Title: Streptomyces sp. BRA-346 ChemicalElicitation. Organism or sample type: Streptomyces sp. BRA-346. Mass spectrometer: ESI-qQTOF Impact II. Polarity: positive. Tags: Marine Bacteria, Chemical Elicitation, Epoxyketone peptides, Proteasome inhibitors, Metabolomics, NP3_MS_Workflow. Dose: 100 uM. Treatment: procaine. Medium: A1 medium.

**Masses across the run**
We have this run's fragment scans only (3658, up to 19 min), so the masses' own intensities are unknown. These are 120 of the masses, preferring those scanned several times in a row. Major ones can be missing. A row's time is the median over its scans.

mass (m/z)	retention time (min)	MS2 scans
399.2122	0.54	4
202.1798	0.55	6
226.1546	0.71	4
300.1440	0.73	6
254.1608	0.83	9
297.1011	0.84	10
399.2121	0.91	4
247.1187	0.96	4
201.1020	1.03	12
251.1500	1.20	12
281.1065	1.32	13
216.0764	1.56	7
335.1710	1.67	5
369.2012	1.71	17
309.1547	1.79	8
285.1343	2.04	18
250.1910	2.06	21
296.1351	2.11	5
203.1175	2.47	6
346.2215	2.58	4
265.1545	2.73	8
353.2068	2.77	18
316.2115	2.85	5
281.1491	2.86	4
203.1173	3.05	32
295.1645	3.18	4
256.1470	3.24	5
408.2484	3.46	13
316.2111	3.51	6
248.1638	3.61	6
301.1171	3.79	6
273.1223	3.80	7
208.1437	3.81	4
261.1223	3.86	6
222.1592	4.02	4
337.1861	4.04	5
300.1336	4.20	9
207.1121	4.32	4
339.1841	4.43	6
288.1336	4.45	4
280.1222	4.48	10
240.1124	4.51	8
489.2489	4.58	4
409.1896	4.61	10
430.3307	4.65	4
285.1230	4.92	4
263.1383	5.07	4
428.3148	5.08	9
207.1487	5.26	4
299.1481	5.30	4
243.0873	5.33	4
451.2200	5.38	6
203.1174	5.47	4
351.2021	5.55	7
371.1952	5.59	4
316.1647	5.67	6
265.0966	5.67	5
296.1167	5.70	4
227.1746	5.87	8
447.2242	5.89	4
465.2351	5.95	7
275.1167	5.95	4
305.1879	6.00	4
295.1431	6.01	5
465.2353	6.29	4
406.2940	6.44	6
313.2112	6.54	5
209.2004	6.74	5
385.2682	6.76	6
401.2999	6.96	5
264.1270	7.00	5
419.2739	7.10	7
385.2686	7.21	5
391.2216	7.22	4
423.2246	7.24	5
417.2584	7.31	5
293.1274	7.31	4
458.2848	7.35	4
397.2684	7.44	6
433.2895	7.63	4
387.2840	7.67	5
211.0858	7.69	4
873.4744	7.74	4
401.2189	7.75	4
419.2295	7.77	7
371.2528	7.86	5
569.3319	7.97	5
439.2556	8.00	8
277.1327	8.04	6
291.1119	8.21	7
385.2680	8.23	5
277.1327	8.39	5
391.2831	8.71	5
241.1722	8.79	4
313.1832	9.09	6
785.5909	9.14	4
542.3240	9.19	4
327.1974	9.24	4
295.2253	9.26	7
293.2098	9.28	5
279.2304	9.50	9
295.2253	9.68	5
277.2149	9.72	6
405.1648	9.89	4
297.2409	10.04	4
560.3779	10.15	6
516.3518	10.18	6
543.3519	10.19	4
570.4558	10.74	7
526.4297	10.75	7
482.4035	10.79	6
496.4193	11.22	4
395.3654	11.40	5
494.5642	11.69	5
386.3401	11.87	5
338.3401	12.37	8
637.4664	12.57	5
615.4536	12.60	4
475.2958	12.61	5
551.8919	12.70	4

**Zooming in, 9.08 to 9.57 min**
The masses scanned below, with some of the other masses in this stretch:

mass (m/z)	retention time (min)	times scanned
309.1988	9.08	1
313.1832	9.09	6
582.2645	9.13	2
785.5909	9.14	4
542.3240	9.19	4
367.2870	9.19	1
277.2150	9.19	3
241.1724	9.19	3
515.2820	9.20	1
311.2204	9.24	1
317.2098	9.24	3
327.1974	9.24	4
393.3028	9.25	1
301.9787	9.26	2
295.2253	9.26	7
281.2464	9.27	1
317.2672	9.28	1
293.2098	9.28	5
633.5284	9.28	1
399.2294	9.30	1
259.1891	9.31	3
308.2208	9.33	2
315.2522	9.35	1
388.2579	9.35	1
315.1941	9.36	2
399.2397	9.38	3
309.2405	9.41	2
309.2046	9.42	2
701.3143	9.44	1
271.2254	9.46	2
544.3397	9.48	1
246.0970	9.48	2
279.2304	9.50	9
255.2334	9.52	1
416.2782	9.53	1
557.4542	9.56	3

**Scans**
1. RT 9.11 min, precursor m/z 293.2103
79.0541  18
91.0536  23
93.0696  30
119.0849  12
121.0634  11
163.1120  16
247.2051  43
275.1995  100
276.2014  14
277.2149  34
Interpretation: The ion is C18H29O3+. Confidence 1.00.
Peak assignments: m/z 275.1995 C18H27O2+ loss of H2O; m/z 247.2051 C17H27O+ loss of CH2O2; m/z 163.1120 C11H15O+; m/z 121.0634 C8H9O+; m/z 119.0849 C9H11+; m/z 93.0696 C7H9+; m/z 91.0536 C7H7+; m/z 79.0541 C6H7+
Chance of each structure for C18H28O3 [M+H]+: FA 18:4+1O, CCC=CCC1C(=O)C=CC1CCCCCCCC(=O)O (0.18); 10-OPDA, CCC=CCC1C=CC(=O)C1CCCCCCCC(=O)O (0.15); not listed (0.67)

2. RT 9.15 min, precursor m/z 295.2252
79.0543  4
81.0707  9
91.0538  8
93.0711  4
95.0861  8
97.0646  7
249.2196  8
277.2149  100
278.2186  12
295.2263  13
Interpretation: The ion is C18H31O3+. Confidence 1.00.
Peak assignments: m/z 295.2263 precursor; m/z 277.2149 C18H29O2+ loss of H2O; m/z 249.2196 C17H29O+ loss of CH2O2; m/z 97.0646 C6H9O+; m/z 95.0861 C7H11+; m/z 91.0538 C7H7+; m/z 81.0707 C6H9+; m/z 79.0543 C6H7+

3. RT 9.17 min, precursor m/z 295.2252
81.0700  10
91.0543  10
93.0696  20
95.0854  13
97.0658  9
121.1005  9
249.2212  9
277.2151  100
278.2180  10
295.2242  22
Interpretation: The ion is C18H31O3+. Confidence 1.00.
Peak assignments: m/z 295.2242 precursor; m/z 277.2151 C18H29O2+ loss of H2O; m/z 249.2212 C17H29O+ loss of CH2O2; m/z 121.1005 C9H13+; m/z 95.0854 C7H11+; m/z 93.0696 C7H9+; m/z 91.0543 C7H7+; m/z 81.0700 C6H9+

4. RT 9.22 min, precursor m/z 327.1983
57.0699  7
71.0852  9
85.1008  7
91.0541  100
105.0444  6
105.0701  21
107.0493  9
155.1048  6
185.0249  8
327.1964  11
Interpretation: [M+H]+ of C18H30O3S; probably Dodecylbenzenesulfonic acid, CCCCCCCCCCCCc1ccc(S(=O)(=O)O)cc1 or a near isomer. Confidence 0.84.
Peak assignments: m/z 327.1964 precursor; m/z 185.0249 C8H9O3S+; m/z 107.0493 C7H7O+; m/z 105.0701 C8H9+; m/z 91.0541 C7H7+; m/z 85.1008 C6H13+; m/z 71.0852 C5H11+; m/z 57.0699 C4H9+

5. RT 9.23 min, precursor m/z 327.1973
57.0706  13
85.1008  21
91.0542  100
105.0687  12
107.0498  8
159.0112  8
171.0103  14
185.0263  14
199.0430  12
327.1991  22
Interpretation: Likely formula C18H30O3S ([M+H]+, ion C18H31O3S+). Confidence 0.99.
Peak assignments: m/z 327.1991 precursor; m/z 199.0430 C9H11O3S+; m/z 185.0263 C8H9O3S+; m/z 171.0103 C7H7O3S+; m/z 159.0112 C6H7O3S+; m/z 107.0498 C7H7O+; m/z 105.0687 C8H9+; m/z 91.0542 C7H7+; m/z 85.1008 C6H13+; m/z 57.0706 C4H9+

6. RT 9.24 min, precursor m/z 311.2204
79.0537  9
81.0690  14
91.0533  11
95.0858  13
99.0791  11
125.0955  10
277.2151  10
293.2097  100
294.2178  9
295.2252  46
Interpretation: The ion is C18H31O4+. Confidence 1.00.
Peak assignments: m/z 293.2097 C18H29O3+ loss of H2O; m/z 125.0955 C8H13O+; m/z 99.0791 C6H11O+; m/z 95.0858 C7H11+; m/z 91.0533 C7H7+; m/z 81.0690 C6H9+; m/z 79.0537 C6H7+

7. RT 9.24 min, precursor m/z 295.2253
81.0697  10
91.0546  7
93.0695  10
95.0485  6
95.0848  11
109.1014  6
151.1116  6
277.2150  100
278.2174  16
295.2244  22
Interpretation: The ion is C18H31O3+. Confidence 1.00.
Peak assignments: m/z 295.2244 precursor; m/z 277.2150 C18H29O2+ loss of H2O; m/z 151.1116 C10H15O+; m/z 109.1014 C8H13+; m/z 95.0848 C7H11+; m/z 95.0485 C6H7O+; m/z 93.0695 C7H9+; m/z 91.0546 C7H7+; m/z 81.0697 C6H9+

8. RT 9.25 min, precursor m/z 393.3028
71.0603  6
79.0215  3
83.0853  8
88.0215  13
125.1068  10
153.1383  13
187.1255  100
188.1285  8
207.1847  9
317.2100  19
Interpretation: Low-mass fragments fit 153.1383 C9H17N2+, 125.1068 C7H13N2+, 83.0853 C6H11+, 71.0603 C3H7N2+. No confident formula. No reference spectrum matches.

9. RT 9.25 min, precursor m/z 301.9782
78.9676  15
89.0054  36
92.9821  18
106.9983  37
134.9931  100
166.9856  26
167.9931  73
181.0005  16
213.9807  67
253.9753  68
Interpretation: Losses from the precursor: CH4S to 253.9753. Tentative formulas, best first: C10H8NO6S2+ 0.70. The first would be C10H7NO6S2 as [M+H]+. If C10H8NO6S2+: fragment formulas: 213.9807 C7H4NO5S+, 78.9676 CH3S2+. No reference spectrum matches.

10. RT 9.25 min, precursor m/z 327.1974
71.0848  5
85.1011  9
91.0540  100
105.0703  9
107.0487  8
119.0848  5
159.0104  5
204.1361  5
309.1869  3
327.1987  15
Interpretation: Likely formula C18H30O3S ([M+H]+, ion C18H31O3S+). Confidence 0.70.
Peak assignments: m/z 327.1987 precursor; m/z 159.0104 C6H7O3S+; m/z 119.0848 C9H11+; m/z 107.0487 C7H7O+; m/z 105.0703 C8H9+; m/z 91.0540 C7H7+; m/z 85.1011 C6H13+; m/z 71.0848 C5H11+
Chance of each structure for C18H30O3S [M+H]+: 2-dodecylbenzenesulfonic acid, CCCCCCCCCCCCc1ccccc1S(=O)(=O)O (0.14); not listed (0.86)

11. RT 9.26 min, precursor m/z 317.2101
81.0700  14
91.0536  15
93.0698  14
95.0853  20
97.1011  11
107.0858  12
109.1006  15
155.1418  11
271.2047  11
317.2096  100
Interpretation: The ion is C20H29O3+. Confidence 1.00.
Peak assignments: m/z 317.2096 precursor; m/z 271.2047 C19H27O+ loss of CH2O2; m/z 155.1418 C10H19O+; m/z 109.1006 C8H13+; m/z 107.0858 C8H11+; m/z 97.1011 C7H13+; m/z 95.0853 C7H11+; m/z 93.0698 C7H9+; m/z 91.0536 C7H7+; m/z 81.0700 C6H9+

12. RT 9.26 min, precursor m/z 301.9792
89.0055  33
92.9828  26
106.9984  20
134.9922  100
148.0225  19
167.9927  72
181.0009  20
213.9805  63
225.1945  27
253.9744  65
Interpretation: Tentative formulas, best first: C10H8NO6S2+ 0.12. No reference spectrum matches.

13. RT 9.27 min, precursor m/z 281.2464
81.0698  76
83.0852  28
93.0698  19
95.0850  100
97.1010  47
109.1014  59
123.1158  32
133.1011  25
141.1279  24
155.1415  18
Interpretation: The ion is C18H33O2+. Confidence 1.00. Likely class: Fatty Acyls.
Peak assignments: m/z 155.1415 C10H19O+; m/z 141.1279 C9H17O+; m/z 133.1011 C10H13+; m/z 123.1158 C9H15+; m/z 109.1014 C8H13+; m/z 97.1010 C7H13+; m/z 95.0850 C7H11+; m/z 93.0698 C7H9+; m/z 83.0852 C6H11+; m/z 81.0698 C6H9+

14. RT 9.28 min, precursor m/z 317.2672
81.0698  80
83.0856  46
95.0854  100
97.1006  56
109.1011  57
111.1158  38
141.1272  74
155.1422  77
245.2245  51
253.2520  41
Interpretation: Level 3: related to the [M+H]+ ion of 8-hydroxy-8-(3-octyloxiran-2-yl)octanoic acid, CCCCCCCCC1OC1C(O)CCCCCCC(=O)O, with +H2 (+2.0157 Da). Likely C18H36O4, observed as [M+H]+. The link is tentative.
Peak assignments: m/z 253.2520 C17H33O+ loss of CH2O2 + H2O; m/z 245.2245 C18H29+; m/z 155.1422 C10H19O+; m/z 141.1272 C9H17O+; m/z 111.1158 C8H15+; m/z 109.1011 C8H13+; m/z 97.1006 C7H13+; m/z 95.0854 C7H11+; m/z 83.0856 C6H11+; m/z 81.0698 C6H9+

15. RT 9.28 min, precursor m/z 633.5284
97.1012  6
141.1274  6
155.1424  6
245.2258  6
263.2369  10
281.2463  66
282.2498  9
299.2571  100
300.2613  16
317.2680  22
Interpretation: Comes out with scan 14, and the two masses fit one molecule, C18H36O4, as [M+H]+ there and [2M+H]+ here. The ion is then C36H73O8+.
Peak assignments: m/z 317.2680 C18H37O4+; m/z 299.2571 C18H35O3+; m/z 281.2463 C18H33O2+; m/z 263.2369 C18H31O+; m/z 245.2258 C18H29+; m/z 155.1424 C10H19O+; m/z 141.1274 C9H17O+; m/z 97.1012 C7H13+

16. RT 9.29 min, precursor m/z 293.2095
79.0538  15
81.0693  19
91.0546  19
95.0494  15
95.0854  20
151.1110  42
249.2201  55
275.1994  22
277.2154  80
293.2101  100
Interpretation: The ion is C18H29O3+. Confidence 1.00.
Peak assignments: m/z 293.2101 precursor; m/z 275.1994 C18H27O2+ loss of H2O; m/z 249.2201 C17H29O+ loss of CO2; m/z 151.1110 C10H15O+; m/z 95.0854 C7H11+; m/z 95.0494 C6H7O+; m/z 91.0546 C7H7+; m/z 81.0693 C6H9+; m/z 79.0538 C6H7+

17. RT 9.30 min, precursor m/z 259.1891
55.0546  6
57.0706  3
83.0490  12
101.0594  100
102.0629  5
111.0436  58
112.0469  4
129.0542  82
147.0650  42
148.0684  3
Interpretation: [M+H]+ of C14H26O4; probably Mono(2-ethylhexyl) adipate, CCCCC(CC)COC(=O)CCCCC(=O)O or a near isomer. Confidence 0.82. Likely class: Fatty Acyls.
Peak assignments: m/z 147.0650 C6H11O4+; m/z 129.0542 C6H9O3+; m/z 111.0436 C6H7O2+; m/z 101.0594 C5H9O2+; m/z 83.0490 C5H7O+; m/z 55.0546 C4H7+
Chance of each structure for C14H26O4 [M+H]+: Mono(2-ethylhexyl) adipate, CCCCC(CC)COC(=O)CCCCC(=O)O (0.40); Diisobutyl adipate, CC(C)COC(=O)CCCCC(=O)OCC(C)C (0.04); not listed (0.56)

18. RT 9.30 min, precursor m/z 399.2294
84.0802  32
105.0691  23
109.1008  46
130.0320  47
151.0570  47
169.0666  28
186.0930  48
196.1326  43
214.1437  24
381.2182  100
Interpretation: Best ion formula, uncertain: C20H35N2O4S+. Confidence 0.64.
Peak assignments: m/z 381.2182 C20H33N2O3S+ loss of H2O; m/z 214.1437 C11H20NO3+; m/z 196.1326 C11H18NO2+; m/z 186.0930 C9H16NOS+; m/z 169.0666 C9H13OS+; m/z 151.0570 C9H11S+; m/z 130.0320 C5H8NOS+; m/z 109.1008 C8H13+; m/z 105.0691 C8H9+; m/z 84.0802 C5H10N+

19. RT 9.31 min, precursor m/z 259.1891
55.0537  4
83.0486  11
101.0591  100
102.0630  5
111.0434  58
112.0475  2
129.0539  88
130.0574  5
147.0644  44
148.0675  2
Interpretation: [M+H]+ of C14H26O4; probably Mono(2-ethylhexyl) adipate, CCCCC(CC)COC(=O)CCCCC(=O)O or a near isomer. Confidence 0.82.
Peak assignments: m/z 147.0644 C6H11O4+; m/z 129.0539 C6H9O3+; m/z 111.0434 C6H7O2+; m/z 101.0591 C5H9O2+; m/z 83.0486 C5H7O+
Chance of each structure for C14H26O4 [M+H]+: Mono(2-ethylhexyl) adipate, CCCCC(CC)COC(=O)CCCCC(=O)O (0.40); Diisobutyl adipate, CC(C)COC(=O)CCCCC(=O)OCC(C)C (0.04); not listed (0.56)

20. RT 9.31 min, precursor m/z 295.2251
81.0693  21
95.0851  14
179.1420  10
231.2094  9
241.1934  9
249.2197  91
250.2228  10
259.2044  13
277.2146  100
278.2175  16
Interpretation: Level 3: related to the [M+H]+ ion of 3,4-Dimethyl-5-pentyl-2-furanpropanoic acid, CCCCCc1oc(CCC(=O)O)c(C)c1C, with +C4H8 (+56.0626 Da). Likely C18H30O3, observed as [M+H]+. Treat the relationship as a lead only.
Peak assignments: m/z 277.2146 C18H29O2+ loss of H2O; m/z 259.2044 C18H27O+ loss of 2 H2O; m/z 249.2197 C17H29O+ loss of CH2O2; m/z 231.2094 C17H27+ loss of CH2O2 + H2O; m/z 179.1420 C12H19O+; m/z 95.0851 C7H11+; m/z 81.0693 C6H9+

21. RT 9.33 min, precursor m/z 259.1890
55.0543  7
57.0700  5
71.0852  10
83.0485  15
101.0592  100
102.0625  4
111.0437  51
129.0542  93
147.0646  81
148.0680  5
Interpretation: [M+H]+ of C14H26O4; probably Mono(2-ethylhexyl) adipate, CCCCC(CC)COC(=O)CCCCC(=O)O or a near isomer. Confidence 0.83.
Peak assignments: m/z 147.0646 C6H11O4+; m/z 129.0542 C6H9O3+; m/z 111.0437 C6H7O2+; m/z 101.0592 C5H9O2+; m/z 83.0485 C5H7O+; m/z 71.0852 C5H11+; m/z 57.0700 C4H9+; m/z 55.0543 C4H7+
Chance of each structure for C14H26O4 [M+H]+: Mono(2-ethylhexyl) adipate, CCCCC(CC)COC(=O)CCCCC(=O)O (0.40); Diisobutyl adipate, CC(C)COC(=O)CCCCC(=O)OCC(C)C (0.04); not listed (0.56)

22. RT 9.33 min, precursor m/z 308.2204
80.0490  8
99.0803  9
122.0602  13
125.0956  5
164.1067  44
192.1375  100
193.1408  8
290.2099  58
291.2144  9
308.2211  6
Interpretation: Likely formula C18H29NO3 ([M+H]+, ion C18H30NO3+). Confidence 0.97.
Peak assignments: m/z 308.2211 precursor; m/z 290.2099 C18H28NO2+ loss of H2O; m/z 192.1375 C12H18NO+; m/z 164.1067 C10H14NO+; m/z 125.0956 C8H13O+; m/z 122.0602 C7H8NO+; m/z 99.0803 C6H11O+; m/z 80.0490 C5H6N+
Chance of each structure for C18H29NO3 [M+H]+: CCCCCc1ccc(C(=O)CCCCCCCC(=O)O)[nH]1 (in silico) (0.15); not listed (0.85)

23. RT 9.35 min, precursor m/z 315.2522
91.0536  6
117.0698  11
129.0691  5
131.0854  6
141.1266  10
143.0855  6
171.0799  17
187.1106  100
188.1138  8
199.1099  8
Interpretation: Likely formula C18H34O4 ([M+H]+, ion C18H35O4+).

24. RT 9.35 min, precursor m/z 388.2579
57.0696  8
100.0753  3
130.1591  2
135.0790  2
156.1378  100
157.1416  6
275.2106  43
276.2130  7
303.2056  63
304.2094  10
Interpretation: Best ion formula, uncertain: C22H34N3O3+. Confidence 0.63.
Peak assignments: m/z 303.2056 C18H27N2O2+ loss of C4H7NO; m/z 275.2106 C17H27N2O+; m/z 156.1378 C9H18NO+; m/z 57.0696 C4H9+

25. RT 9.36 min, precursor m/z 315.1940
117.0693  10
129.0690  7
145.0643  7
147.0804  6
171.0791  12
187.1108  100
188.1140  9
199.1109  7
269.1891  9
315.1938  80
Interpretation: 1,4a-dimethyl-9-oxo-7-propan-2-yl-3,4,10,10a-tetrahydro-2H-phenanthrene-1-carboxylic acid, C20H26O3, [M+H]+, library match (level 2). SMILES CC(C)c1ccc2c(c1)C(=O)CC1C(C)(C(=O)O)CCCC21C A positional isomer or stereoisomer could give the same spectrum.
Peak assignments: m/z 315.1938 precursor; m/z 269.1891 C19H25O+ loss of CH2O2; m/z 199.1109 C14H15O+; m/z 187.1108 C13H15O+; m/z 171.0791 C12H11O+; m/z 147.0804 C10H11O+; m/z 145.0643 C10H9O+; m/z 129.0690 C10H9+; m/z 117.0693 C9H9+

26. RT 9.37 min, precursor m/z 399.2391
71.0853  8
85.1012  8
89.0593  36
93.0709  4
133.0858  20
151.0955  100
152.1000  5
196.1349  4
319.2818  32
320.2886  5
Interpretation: Tentatively 2-[2-(2-dodecoxyethoxy)ethoxy]ethyl hydrogen sulfate, CCCCCCCCCCCCOCCOCCOCCOS(=O)(=O)O or a related isomer (C18H38O7S, [M+H]+). Confidence 0.59. Likely class: Organic sulfuric acids and derivatives.
Peak assignments: m/z 319.2818 C18H39O4+ loss of SO3; m/z 151.0955 C6H15O4+; m/z 133.0858 C6H13O3+; m/z 89.0593 C4H9O2+; m/z 85.1012 C6H13+; m/z 71.0853 C5H11+

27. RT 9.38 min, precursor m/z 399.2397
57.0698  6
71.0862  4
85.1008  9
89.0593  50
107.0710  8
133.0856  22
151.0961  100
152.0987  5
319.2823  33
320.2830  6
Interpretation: Tentatively 2-[2-(2-dodecoxyethoxy)ethoxy]ethyl hydrogen sulfate, CCCCCCCCCCCCOCCOCCOCCOS(=O)(=O)O or a related isomer (C18H38O7S, [M+H]+). Confidence 0.60.
Peak assignments: m/z 319.2823 C18H39O4+ loss of SO3; m/z 151.0961 C6H15O4+; m/z 133.0856 C6H13O3+; m/z 107.0710 C4H11O3+; m/z 89.0593 C4H9O2+; m/z 85.1008 C6H13+; m/z 57.0698 C4H9+

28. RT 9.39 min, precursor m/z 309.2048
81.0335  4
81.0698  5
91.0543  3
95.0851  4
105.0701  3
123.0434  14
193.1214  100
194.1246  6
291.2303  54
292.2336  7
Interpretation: Best ion formula, uncertain: C18H29O4+. Confidence 0.79.
Peak assignments: m/z 193.1214 C12H17O2+; m/z 123.0434 C7H7O2+; m/z 95.0851 C7H11+; m/z 81.0698 C6H9+

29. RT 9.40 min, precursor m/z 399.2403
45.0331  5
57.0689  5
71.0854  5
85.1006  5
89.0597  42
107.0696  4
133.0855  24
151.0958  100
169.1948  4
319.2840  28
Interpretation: Tentatively 2-[2-(2-dodecoxyethoxy)ethoxy]ethyl hydrogen sulfate, CCCCCCCCCCCCOCCOCCOCCOS(=O)(=O)O or a related isomer (C18H38O7S, [M+H]+). Confidence 0.60.
Peak assignments: m/z 319.2840 C18H39O4+ loss of SO3; m/z 169.1948 C12H25+; m/z 151.0958 C6H15O4+; m/z 133.0855 C6H13O3+; m/z 89.0597 C4H9O2+; m/z 85.1006 C6H13+; m/z 71.0854 C5H11+; m/z 57.0689 C4H9+; m/z 45.0331 C2H5O+

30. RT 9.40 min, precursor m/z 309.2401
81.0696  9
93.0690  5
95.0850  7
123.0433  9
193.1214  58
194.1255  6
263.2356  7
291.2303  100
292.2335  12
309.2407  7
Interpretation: Likely formula C19H32O3 ([M+H]+, ion C19H33O3+). Confidence 0.97.
Peak assignments: m/z 309.2407 precursor; m/z 291.2303 C19H31O2+ loss of H2O; m/z 263.2356 C18H31O+ loss of CH2O2; m/z 193.1214 C12H17O2+; m/z 123.0433 C7H7O2+; m/z 95.0850 C7H11+; m/z 93.0690 C7H9+; m/z 81.0696 C6H9+

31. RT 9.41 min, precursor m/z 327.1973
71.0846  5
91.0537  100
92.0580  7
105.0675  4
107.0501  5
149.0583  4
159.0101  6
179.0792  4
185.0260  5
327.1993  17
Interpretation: [M+H]+ of C18H30O3S; probably Dodecylbenzenesulfonic acid, CCCCCCCCCCCCc1ccc(S(=O)(=O)O)cc1 or a near isomer. A better scan would help confirm this. Confidence 0.80.
Peak assignments: m/z 327.1993 precursor; m/z 185.0260 C8H9O3S+; m/z 159.0101 C6H7O3S+; m/z 149.0583 C9H9O2+; m/z 91.0537 C7H7+; m/z 71.0846 C5H11+

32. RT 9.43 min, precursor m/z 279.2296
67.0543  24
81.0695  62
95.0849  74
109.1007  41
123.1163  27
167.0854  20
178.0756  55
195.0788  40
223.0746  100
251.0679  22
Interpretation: The ion is C18H31O2+.

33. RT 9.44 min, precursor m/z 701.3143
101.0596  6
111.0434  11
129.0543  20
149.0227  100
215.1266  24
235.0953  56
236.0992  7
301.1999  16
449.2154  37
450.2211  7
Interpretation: Tentative formulas, best first: C37H49O13+ 0.76; C38H45N4O9+ 0.09. The first would be C37H48O13 as [M+H]+. If C37H49O13+: fragment formulas: 449.2154 C24H33O8+, 301.1999 C16H29O5+, 235.0953 C13H15O4+, 215.1266 C11H19O4+, 149.0227 C8H5O3+, 129.0543 C6H9O3+, 111.0434 C6H7O2+, 101.0596 C5H9O2+. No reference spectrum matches.

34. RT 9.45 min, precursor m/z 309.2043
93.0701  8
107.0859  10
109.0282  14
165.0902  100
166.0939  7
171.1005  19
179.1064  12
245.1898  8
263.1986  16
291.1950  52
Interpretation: The ion is C18H29O4+. Confidence 1.00.
Peak assignments: m/z 291.1950 C18H27O3+ loss of H2O; m/z 263.1986 C17H27O2+ loss of CH2O2; m/z 245.1898 C17H25O+ loss of CH2O2 + H2O; m/z 179.1064 C11H15O2+; m/z 171.1005 C9H15O3+; m/z 165.0902 C10H13O2+; m/z 109.0282 C6H5O2+; m/z 107.0859 C8H11+; m/z 93.0701 C7H9+

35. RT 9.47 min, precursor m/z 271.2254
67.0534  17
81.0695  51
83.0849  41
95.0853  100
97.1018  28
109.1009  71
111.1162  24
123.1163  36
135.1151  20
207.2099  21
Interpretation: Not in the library, but it fragments like FA 18:2;O offset by -26.0157 = -C2H2. Likely C16H30O3, observed as [M+H]+. The link is tentative.
Peak assignments: m/z 123.1163 C9H15+; m/z 111.1162 C8H15+; m/z 109.1009 C8H13+; m/z 97.1018 C7H13+; m/z 95.0853 C7H11+; m/z 83.0849 C6H11+; m/z 81.0695 C6H9+; m/z 67.0534 C5H7+

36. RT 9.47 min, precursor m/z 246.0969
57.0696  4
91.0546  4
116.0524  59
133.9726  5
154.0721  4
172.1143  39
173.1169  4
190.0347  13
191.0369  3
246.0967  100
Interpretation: Losses from the precursor: C4H8 to 190.0347. Tentative formulas, best first: C11H20NOS2+ 0.80. The first would be C11H19NOS2 as [M+H]+. If C11H20NOS2+: assigned ions: 190.0347 C7H12NOS2+, 172.1143 C9H18NS+, 133.9726 C3H4NOS2+, 116.0524 C5H10NS+, 91.0546 C7H7+, 57.0696 C4H9+. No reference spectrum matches.

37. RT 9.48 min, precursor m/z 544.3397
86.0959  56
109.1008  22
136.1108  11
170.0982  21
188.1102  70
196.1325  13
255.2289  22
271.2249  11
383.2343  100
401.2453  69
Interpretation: Low-mass fragments fit 109.1008 C8H13+, 86.0959 C5H12N+. Often a marker: 86.0959 (leucine or isoleucine immonium); isomers are possible. No confident formula. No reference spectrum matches.

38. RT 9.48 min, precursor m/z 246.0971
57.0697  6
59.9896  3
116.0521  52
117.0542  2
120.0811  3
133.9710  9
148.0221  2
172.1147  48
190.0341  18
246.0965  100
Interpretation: Losses from the precursor: C4H8 to 190.0341. Tentative formulas, best first: C11H20NOS2+ 0.82. The first would be C11H19NOS2 as [M+H]+. If C11H20NOS2+: fragment formulas: 190.0341 C7H12NOS2+, 172.1147 C9H18NS+, 120.0811 C8H10N+, 116.0521 C5H10NS+, 59.9896 CH2NS+, 57.0697 C4H9+. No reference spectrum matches.

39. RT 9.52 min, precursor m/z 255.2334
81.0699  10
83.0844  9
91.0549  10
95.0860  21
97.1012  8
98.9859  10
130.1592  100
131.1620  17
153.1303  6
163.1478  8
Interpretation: Low-mass fragments fit 97.1012 C7H13+, 95.0860 C7H11+, 81.0699 C6H9+. No confident formula. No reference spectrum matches.

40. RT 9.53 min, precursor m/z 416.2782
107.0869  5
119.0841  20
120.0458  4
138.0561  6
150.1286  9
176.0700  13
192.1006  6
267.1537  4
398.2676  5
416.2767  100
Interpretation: Best ion formula, uncertain: C25H38NO4+. Confidence 0.85.
Peak assignments: m/z 416.2767 precursor; m/z 398.2676 C25H36NO3+ loss of H2O; m/z 192.1006 C11H14NO2+; m/z 176.0700 C10H10NO2+; m/z 119.0841 C9H11+

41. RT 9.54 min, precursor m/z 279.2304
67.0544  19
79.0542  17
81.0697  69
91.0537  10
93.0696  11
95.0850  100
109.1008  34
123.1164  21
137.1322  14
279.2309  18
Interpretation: FA 18:3, C18H30O2, [M+H]+ (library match).
Peak assignments: m/z 279.2309 precursor; m/z 137.1322 C10H17+; m/z 123.1164 C9H15+; m/z 109.1008 C8H13+; m/z 95.0850 C7H11+; m/z 93.0696 C7H9+; m/z 91.0537 C7H7+; m/z 81.0697 C6H9+; m/z 79.0542 C6H7+; m/z 67.0544 C5H7+

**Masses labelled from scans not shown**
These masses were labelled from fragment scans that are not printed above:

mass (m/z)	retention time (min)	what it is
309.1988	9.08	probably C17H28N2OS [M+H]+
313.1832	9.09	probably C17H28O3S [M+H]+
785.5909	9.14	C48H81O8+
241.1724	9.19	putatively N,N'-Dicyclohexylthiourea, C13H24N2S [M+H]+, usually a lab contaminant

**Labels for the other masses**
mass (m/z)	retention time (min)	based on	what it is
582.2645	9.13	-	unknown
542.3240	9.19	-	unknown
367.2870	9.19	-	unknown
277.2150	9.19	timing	probably [M+H-H2O]+ of the molecule that gives 295.2253 (C18H30O3)
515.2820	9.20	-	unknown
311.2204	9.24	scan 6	C18H31O4+
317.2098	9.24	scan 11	C20H29O3+
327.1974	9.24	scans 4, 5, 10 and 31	likely Dodecylbenzenesulfonic acid or an isomer, C18H30O3S [M+H]+, usually a lab contaminant
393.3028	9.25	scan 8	unknown
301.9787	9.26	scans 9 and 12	unknown
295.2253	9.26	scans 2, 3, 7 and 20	probably C18H30O3 [M+H]+
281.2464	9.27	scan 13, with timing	probably [M+H-2H2O]+ of the molecule that gives 317.2672 (C18H36O4)
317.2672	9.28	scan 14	probably C18H36O4 [M+H]+
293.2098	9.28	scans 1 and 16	C18H29O3+
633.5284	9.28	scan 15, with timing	probably [2M+H]+ of the molecule that gives 317.2672 (C18H36O4)
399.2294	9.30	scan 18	tentatively C20H35N2O4S+
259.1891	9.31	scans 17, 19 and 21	likely Mono(2-ethylhexyl) adipate or an isomer, C14H26O4 [M+H]+, usually a lab contaminant
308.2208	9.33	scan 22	probably C18H29NO3 [M+H]+
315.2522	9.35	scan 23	probably C18H34O4 [M+H]+
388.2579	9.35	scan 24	tentatively C22H34N3O3+
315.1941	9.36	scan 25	putatively 1,4a-dimethyl-9-oxo-7-propan-2-yl-3,4,10,10a-tetrahydro-2H-phenanthrene-1-carboxylic acid, C20H26O3 [M+H]+
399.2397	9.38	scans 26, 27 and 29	tentatively 2-[2-(2-dodecoxyethoxy)ethoxy]ethyl hydrogen sulfate or an isomer, C18H38O7S [M+H]+, usually a lab contaminant
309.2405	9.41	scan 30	probably C19H32O3 [M+H]+
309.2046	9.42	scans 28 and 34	tentatively C18H29O4+
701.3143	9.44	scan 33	unknown
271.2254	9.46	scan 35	probably C16H30O3 [M+H]+
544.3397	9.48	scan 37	unknown
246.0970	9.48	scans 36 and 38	unknown
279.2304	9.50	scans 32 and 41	putatively FA 18:3, C18H30O2 [M+H]+
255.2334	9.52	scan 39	unknown
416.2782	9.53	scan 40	tentatively C25H38NO4+
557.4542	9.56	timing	probably [2M+H]+ of the molecule that gives 279.2304 (putatively FA 18:3)

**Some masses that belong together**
- At 9.26 min, 2 masses probably come from one molecule, C18H30O3: 295.2253 [M+H]+ and 277.2150 [M+H-H2O]+.
- At 9.28 min, 3 masses probably come from one molecule, C18H36O4: 317.2672 [M+H]+, 281.2464 [M+H-2H2O]+ and 633.5284 [2M+H]+.
- At 9.50 min, 2 masses probably come from one molecule, putatively FA 18:3 (C18H30O2): 279.2304 [M+H]+ and 557.4542 [2M+H]+.